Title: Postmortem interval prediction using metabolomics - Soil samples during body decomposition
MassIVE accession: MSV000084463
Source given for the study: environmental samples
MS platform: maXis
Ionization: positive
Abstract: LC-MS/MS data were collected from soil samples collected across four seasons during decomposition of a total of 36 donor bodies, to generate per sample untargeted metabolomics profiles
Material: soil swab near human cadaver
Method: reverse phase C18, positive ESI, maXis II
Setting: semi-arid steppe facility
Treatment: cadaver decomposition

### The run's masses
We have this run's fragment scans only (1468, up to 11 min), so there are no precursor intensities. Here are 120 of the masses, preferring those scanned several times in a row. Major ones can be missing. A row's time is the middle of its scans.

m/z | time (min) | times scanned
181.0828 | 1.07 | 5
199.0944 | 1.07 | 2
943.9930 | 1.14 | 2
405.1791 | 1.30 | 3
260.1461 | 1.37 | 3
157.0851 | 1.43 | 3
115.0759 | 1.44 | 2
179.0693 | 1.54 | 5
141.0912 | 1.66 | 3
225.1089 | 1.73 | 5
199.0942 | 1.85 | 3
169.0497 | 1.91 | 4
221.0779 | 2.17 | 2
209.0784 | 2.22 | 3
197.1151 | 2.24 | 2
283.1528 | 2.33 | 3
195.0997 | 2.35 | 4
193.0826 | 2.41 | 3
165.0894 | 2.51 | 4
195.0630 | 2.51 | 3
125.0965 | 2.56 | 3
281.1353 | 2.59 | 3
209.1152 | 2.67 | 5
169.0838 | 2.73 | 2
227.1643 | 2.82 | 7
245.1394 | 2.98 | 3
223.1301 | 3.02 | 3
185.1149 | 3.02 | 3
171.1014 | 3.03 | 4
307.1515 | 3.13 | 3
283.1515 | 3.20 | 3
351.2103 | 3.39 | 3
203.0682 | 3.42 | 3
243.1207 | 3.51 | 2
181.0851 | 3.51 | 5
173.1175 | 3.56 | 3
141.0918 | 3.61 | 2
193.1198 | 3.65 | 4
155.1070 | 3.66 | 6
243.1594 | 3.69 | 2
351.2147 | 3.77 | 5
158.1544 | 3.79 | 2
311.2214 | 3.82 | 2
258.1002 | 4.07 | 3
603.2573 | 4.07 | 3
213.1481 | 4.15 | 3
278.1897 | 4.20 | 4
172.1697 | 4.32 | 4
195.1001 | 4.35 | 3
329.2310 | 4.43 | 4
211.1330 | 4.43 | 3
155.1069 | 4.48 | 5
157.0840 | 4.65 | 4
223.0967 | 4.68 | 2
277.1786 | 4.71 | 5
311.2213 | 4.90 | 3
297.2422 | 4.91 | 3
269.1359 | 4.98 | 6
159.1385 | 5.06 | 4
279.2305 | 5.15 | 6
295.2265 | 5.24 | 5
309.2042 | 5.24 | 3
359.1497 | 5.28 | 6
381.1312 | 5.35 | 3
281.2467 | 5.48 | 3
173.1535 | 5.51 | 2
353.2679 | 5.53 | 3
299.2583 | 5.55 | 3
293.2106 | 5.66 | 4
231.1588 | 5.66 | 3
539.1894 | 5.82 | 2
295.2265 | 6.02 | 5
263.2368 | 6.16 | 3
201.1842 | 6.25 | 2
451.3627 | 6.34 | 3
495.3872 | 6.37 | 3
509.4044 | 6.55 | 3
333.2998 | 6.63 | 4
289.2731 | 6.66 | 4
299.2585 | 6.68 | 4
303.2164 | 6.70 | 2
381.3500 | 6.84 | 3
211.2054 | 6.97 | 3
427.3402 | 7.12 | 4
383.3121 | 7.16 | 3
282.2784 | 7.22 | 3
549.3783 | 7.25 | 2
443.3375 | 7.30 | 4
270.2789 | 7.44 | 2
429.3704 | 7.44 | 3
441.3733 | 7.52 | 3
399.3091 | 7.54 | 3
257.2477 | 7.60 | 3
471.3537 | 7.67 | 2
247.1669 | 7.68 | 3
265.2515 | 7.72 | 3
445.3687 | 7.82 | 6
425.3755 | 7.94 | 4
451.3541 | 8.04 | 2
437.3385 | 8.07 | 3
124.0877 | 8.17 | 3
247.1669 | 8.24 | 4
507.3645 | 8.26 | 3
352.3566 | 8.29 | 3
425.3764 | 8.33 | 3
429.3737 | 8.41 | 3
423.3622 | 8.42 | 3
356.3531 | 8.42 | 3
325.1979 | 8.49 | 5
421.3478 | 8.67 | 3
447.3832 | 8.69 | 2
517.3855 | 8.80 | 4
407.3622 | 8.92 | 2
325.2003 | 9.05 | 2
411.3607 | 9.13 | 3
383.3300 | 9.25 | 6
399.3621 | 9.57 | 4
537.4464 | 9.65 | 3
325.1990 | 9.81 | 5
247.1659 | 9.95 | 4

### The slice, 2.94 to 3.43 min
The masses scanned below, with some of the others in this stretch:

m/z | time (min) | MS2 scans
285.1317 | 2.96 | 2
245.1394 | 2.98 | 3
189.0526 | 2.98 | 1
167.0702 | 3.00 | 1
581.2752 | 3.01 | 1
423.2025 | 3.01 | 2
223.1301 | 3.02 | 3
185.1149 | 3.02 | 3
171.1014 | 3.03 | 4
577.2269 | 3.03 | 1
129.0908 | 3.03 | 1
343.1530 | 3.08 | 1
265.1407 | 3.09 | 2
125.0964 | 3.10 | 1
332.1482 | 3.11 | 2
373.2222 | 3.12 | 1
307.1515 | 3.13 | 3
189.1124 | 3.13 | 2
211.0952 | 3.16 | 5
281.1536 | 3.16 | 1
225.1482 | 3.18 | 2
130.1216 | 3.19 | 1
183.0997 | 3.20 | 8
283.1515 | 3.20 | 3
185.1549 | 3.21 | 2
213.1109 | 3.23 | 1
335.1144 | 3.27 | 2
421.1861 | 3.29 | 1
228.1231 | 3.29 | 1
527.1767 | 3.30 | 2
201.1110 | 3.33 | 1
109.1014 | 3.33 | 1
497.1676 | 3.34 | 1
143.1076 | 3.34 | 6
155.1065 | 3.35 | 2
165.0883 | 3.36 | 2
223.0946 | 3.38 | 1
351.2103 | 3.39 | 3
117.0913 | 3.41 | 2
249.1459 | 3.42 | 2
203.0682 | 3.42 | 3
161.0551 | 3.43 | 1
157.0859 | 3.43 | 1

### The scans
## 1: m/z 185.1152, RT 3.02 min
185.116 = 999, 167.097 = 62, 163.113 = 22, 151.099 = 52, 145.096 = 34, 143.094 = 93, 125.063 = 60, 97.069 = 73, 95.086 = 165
Tentative composition C10H17O3+. A better scan would help confirm this.

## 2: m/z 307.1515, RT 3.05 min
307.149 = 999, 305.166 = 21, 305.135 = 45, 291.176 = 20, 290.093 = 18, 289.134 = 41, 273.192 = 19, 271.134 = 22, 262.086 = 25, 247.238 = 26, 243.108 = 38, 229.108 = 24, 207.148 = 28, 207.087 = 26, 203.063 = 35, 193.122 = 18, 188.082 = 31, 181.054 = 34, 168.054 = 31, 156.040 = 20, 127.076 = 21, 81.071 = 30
Mass differences fit 2 H2O to 271.134, C6H6 to 229.108. By mass alone: 81.071 C6H9+.

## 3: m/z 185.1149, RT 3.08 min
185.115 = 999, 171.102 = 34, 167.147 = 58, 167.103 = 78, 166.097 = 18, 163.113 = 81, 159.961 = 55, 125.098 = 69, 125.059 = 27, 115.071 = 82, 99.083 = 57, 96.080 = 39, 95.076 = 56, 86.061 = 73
Tentative composition C10H17O3+. A better scan would help confirm this.

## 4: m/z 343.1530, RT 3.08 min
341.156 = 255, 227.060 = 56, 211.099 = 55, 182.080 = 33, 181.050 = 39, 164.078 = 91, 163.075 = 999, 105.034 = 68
[M+H]+ of C20H22O5, probably Di(propylene glycol) dibenzoate, CC(COCC(C)OC(=O)c1ccccc1)OC(=O)c1ccccc1.
Peak assignments: m/z 105.034 C7H5O+ benzoyl; m/z 163.075 C10H11O2+ (piece *CC(C)OC(=O)c1ccccc1); m/z 211.099 C11H15O4+
Chance of each structure for C20H22O5 [M+H]+: 83% Di(propylene glycol) dibenzoate, CC(COCC(C)OC(=O)c1ccccc1)OC(=O)c1ccccc1; 6% 2-(2-benzoyloxypropoxy)propyl benzoate, CC(COC(=O)c1ccccc1)OCC(C)OC(=O)c1ccccc1; 11% not listed

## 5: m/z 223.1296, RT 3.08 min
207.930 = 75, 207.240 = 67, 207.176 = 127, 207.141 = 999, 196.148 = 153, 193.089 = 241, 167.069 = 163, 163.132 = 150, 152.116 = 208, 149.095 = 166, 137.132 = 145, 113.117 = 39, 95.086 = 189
Tentative composition C13H19O3+. A better scan would help confirm this.

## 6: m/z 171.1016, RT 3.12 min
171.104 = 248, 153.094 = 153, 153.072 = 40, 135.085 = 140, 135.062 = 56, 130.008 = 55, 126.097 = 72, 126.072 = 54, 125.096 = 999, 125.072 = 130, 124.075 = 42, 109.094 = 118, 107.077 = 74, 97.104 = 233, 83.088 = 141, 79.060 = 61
Ion C9H15O3+, likely [M+H]+ of C9H14O3; structure open. A better scan would help confirm this.
Peak assignments: m/z 125.096 C8H13O+ (CH2O2 lost)

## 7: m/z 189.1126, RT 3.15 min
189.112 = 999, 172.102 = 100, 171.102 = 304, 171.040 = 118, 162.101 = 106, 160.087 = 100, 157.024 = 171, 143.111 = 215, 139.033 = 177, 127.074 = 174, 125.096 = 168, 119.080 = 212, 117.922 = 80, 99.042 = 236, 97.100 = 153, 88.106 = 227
Ion C9H17O4+, likely [M+H]+ of C9H16O4; structure open.

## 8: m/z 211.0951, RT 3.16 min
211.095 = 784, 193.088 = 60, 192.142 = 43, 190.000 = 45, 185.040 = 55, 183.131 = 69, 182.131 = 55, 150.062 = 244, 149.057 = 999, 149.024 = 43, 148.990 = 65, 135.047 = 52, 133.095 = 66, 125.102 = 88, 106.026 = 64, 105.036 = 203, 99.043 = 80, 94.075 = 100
Ion formula C11H15O4+; adduct and structure open. A better scan would help confirm this. Some main peaks are unassigned, so the spectrum may be mixed.

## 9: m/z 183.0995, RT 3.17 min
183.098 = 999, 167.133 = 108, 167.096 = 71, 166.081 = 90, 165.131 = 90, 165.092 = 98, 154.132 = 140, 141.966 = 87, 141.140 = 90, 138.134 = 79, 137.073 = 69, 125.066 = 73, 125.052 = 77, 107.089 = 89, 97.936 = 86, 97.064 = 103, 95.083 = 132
Tentative composition C6H11N6O+. A better scan would help confirm this.

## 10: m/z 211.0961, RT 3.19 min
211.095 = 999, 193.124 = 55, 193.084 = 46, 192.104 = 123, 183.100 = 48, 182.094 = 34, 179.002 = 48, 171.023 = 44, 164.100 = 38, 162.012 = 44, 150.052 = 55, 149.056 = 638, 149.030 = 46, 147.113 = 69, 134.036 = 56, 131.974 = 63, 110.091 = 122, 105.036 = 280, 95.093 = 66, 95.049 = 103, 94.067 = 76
Ion formula C11H15O4+; adduct and structure open. A better scan would help confirm this.

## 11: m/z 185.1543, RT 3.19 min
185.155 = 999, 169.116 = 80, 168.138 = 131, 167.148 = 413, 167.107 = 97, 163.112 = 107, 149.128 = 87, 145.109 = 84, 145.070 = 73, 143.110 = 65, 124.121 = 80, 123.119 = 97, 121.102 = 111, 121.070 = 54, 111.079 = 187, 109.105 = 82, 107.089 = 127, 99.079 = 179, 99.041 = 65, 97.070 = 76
Tentative composition C11H21O2+.

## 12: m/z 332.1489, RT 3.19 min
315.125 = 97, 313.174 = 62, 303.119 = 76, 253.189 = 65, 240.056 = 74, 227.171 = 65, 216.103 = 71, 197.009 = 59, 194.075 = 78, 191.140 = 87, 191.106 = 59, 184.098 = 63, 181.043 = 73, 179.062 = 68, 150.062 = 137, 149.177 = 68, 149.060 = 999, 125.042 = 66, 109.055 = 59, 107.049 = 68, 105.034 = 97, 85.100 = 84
Tentative composition C18H22NO5+.
Peak assignments: m/z 85.100 C6H13+; m/z 105.034 C7H5O+; m/z 107.049 C7H7O+; m/z 149.060 C9H9O2+; m/z 184.098 C9H14NO3+; m/z 191.106 C12H15O2+; m/z 216.103 C13H14NO2+; m/z 315.125 C18H19O5+ (NH3 lost)

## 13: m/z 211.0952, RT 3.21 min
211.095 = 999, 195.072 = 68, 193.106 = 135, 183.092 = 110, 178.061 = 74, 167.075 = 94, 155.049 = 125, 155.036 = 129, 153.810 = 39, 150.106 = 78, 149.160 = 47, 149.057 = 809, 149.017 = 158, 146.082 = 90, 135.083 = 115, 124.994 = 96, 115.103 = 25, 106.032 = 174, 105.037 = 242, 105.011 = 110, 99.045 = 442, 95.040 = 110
Ion formula C11H15O4+; adduct and structure open. A better scan would help confirm this. Some main peaks are unassigned, so the spectrum may be mixed.

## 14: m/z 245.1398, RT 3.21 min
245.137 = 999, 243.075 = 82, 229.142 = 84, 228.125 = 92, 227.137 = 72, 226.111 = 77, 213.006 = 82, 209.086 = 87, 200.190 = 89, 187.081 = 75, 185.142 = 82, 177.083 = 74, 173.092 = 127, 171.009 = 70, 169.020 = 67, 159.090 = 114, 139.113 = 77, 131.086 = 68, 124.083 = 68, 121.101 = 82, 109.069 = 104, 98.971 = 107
Tentative composition C12H21O5+. A better scan would help confirm this.

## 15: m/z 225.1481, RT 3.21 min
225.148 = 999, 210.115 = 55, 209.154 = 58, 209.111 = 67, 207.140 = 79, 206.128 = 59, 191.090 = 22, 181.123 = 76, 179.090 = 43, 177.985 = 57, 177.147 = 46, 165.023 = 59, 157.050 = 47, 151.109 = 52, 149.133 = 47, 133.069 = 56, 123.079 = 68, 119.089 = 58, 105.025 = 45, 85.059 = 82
Tentative composition C13H21O3+. A better scan would help confirm this.

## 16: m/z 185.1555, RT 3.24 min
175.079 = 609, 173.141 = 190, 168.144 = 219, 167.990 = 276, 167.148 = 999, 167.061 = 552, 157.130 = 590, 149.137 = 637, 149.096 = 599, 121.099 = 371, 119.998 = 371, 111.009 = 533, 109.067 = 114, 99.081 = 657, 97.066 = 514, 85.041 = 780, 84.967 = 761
Not annotated.

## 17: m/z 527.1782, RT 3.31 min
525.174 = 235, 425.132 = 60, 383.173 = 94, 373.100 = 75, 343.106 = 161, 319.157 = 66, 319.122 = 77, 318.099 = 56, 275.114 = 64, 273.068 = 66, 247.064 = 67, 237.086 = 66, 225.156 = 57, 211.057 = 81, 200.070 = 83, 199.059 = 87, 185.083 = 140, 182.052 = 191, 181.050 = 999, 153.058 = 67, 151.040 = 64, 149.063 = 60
Ion C24H31O13+, likely [M+H]+ of C24H30O13; structure open. A better scan would help confirm this.
Peak assignments: m/z 151.040 C8H7O3+; m/z 181.050 C9H9O4+; m/z 199.059 C9H11O5+; m/z 247.064 C6H15O10+; m/z 275.114 C12H19O7+; m/z 319.122 C10H23O11+; m/z 319.157 C18H23O5+; m/z 343.106 C15H19O9+; m/z 373.100 C12H21O13+; m/z 383.173 C19H27O8+; m/z 425.132 C16H25O13+
Chance of each structure for C24H30O13 [M+H]+: 12% COc1cc(C(=O)OCC2OC(Oc3cc(OC)c(OC)c(OC)c3)C(O)C(O)C2O)cc(OC)c1O; 88% not listed

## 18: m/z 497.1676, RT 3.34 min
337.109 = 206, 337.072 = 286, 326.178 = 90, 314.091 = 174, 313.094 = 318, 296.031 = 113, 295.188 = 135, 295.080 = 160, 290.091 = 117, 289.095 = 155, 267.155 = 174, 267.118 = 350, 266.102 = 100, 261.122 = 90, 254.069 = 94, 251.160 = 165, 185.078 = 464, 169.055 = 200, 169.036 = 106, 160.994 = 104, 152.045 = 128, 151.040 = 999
[M+H]+ of C23H28O12; a weak lead is COc1cc(C(=O)OCC2OC(Oc3cc(OC)c(OC)c(OC)c3)C(O)C(O)C2O)ccc1O or something close to it. A better scan would help confirm this.
Peak assignments: m/z 151.040 C8H7O3+; m/z 169.036 C4H9O7+; m/z 267.118 C21H15+; m/z 289.095 C12H17O8+; m/z 295.080 C14H15O7+; m/z 313.094 C14H17O8+
Chance of each structure for C23H28O12 [M+H]+: 36% COc1cc(C(=O)OCC2OC(Oc3cc(OC)c(OC)c(OC)c3)C(O)C(O)C2O)ccc1O; 64% not listed

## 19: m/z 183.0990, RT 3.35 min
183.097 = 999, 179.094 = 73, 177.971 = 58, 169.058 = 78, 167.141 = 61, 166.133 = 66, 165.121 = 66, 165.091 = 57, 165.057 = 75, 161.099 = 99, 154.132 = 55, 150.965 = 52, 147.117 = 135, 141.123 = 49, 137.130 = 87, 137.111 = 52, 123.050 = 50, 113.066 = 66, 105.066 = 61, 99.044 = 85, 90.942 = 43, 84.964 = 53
Tentative composition C6H11N6O+. A better scan would help confirm this.

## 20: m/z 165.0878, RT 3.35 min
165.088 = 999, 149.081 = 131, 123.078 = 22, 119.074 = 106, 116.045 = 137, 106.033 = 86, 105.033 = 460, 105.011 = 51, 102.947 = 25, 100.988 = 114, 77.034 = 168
Ion formula C8H14NaO2+; adduct and structure open. This ion alone may not settle the call.

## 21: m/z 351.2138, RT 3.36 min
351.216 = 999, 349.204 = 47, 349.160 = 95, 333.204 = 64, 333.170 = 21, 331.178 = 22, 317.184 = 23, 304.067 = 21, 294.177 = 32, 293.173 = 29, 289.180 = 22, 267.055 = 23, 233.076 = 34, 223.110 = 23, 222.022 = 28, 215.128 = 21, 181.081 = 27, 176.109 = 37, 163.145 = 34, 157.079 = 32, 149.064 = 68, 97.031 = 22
Tentative composition C18H32NaO5+. The call may need more than this one scan.

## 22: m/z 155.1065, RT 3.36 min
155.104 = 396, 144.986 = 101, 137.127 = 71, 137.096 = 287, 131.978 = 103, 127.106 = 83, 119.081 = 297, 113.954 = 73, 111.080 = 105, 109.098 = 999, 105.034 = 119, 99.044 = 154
Ion formula C9H15O2+; adduct and structure open. A better scan would help confirm this.

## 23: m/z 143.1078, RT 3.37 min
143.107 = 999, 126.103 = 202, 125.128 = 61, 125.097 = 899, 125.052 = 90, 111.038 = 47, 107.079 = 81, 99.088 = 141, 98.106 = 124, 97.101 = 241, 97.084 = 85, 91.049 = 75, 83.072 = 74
Ion C8H15O2+, likely [M+H]+ of C8H14O2; structure open. A better scan would help confirm this.
Peak assignments: m/z 97.101 C7H13+ (CH2O2 lost); m/z 125.097 C8H13O+ (H2O lost); m/z 143.107 precursor
Chance of each structure for C8H14O2 [M+H]+: 34% CCCC1CCCC(=O)O1; 11% gamma-Octanolactone, CCCCC1CCC(=O)O1; 55% not listed

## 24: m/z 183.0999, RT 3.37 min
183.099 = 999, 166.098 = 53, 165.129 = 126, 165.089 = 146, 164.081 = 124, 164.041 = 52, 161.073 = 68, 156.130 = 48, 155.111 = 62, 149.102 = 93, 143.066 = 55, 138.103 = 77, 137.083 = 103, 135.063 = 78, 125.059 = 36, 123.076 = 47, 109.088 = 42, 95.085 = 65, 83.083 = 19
Tentative composition C10H15O3+. A better scan would help confirm this.

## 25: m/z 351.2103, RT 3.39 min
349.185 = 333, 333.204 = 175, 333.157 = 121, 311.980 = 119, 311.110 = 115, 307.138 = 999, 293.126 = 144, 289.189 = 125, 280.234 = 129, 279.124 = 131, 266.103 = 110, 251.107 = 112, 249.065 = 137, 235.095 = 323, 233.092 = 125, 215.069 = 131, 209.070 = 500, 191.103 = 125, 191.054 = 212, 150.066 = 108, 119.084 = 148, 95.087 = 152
Mass differences fit H2O to 333.204. By mass alone: 95.087 C7H11+.

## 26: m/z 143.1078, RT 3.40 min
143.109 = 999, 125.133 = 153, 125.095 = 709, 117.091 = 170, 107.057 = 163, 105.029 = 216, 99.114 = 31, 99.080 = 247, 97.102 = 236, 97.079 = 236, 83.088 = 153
Mass differences fit CH2O2 to 97.102, C2H4O2 to 83.088. By mass alone: 97.102 C7H13+.

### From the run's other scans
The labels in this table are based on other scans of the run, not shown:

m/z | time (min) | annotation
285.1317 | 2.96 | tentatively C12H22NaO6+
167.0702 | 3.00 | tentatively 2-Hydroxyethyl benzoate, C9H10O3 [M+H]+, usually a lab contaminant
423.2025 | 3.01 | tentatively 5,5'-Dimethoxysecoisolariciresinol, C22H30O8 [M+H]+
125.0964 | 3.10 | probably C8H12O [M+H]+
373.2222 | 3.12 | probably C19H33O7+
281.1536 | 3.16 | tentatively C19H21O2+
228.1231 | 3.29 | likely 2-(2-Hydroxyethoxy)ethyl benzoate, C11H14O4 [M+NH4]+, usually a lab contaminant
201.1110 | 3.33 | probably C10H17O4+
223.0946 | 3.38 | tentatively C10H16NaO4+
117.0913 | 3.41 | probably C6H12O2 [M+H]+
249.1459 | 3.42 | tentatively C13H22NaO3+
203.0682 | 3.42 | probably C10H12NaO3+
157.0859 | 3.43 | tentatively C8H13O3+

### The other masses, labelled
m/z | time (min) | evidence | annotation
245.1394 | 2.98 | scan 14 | tentatively C12H21O5+
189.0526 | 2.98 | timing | probably [M+Na]+ of the molecule that gives 167.0702 (tentatively 2-Hydroxyethyl benzoate), usually a lab contaminant
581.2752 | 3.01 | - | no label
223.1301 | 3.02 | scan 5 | tentatively C13H19O3+
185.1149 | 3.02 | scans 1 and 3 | tentatively C10H17O3+
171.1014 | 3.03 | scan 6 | probably C9H14O3 [M+H]+
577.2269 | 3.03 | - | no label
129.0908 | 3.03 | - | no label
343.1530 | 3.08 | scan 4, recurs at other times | likely Di(propylene glycol) dibenzoate, C20H22O5 [M+H]+, usually a lab contaminant (perhaps background, or a peak's tail)
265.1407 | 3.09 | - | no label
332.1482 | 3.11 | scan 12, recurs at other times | tentatively C18H22NO5+ (perhaps background, or a peak's tail)
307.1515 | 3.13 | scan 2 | no label
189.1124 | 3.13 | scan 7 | probably C9H16O4 [M+H]+
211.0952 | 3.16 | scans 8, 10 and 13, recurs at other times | probably C11H15O4+ (the spectrum may be mixed) (perhaps background, or a peak's tail)
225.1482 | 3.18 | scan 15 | tentatively C13H21O3+
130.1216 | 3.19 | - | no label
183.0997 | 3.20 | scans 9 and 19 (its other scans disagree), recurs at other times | tentatively C6H11N6O+ (perhaps background, or a peak's tail)
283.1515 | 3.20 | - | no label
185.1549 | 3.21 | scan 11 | tentatively C11H21O2+
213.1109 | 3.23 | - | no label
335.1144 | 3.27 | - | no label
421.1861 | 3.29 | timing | probably [2M+H]+ of the molecule that gives 228.1231 (likely 2-(2-Hydroxyethoxy)ethyl benzoate), usually a lab contaminant
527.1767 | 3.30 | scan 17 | probably C24H30O13 [M+H]+
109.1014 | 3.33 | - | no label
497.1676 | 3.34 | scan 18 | tentatively COc1cc(C(=O)OCC2OC(Oc3cc(OC)c(OC)c(OC)c3)C(O)C(O)C2O)ccc1O or an isomer, C23H28O12 [M+H]+
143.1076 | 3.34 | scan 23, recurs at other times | probably C8H14O2 [M+H]+ (perhaps background, or a peak's tail)
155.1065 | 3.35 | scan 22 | probably C9H15O2+
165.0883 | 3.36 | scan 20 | probably C8H14NaO2+
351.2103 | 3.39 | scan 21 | tentatively C18H32NaO5+
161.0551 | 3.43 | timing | probably [M+2Na-H]+ of the molecule that gives 117.0913 (C6H12O2)

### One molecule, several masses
- At 3.00 min, 2 masses probably come from one molecule, tentatively 2-Hydroxyethyl benzoate (C9H10O3), usually a lab contaminant: 167.0702 [M+H]+ and 189.0526 [M+Na]+.
- At 3.29 min, 2 masses probably come from one molecule, likely 2-(2-Hydroxyethoxy)ethyl benzoate (C11H14O4), usually a lab contaminant: 228.1231 [M+NH4]+ and 421.1861 [2M+H]+.
- At 3.41 min, 2 masses probably come from one molecule, C6H12O2: 117.0913 [M+H]+ and 161.0551 [M+2Na-H]+.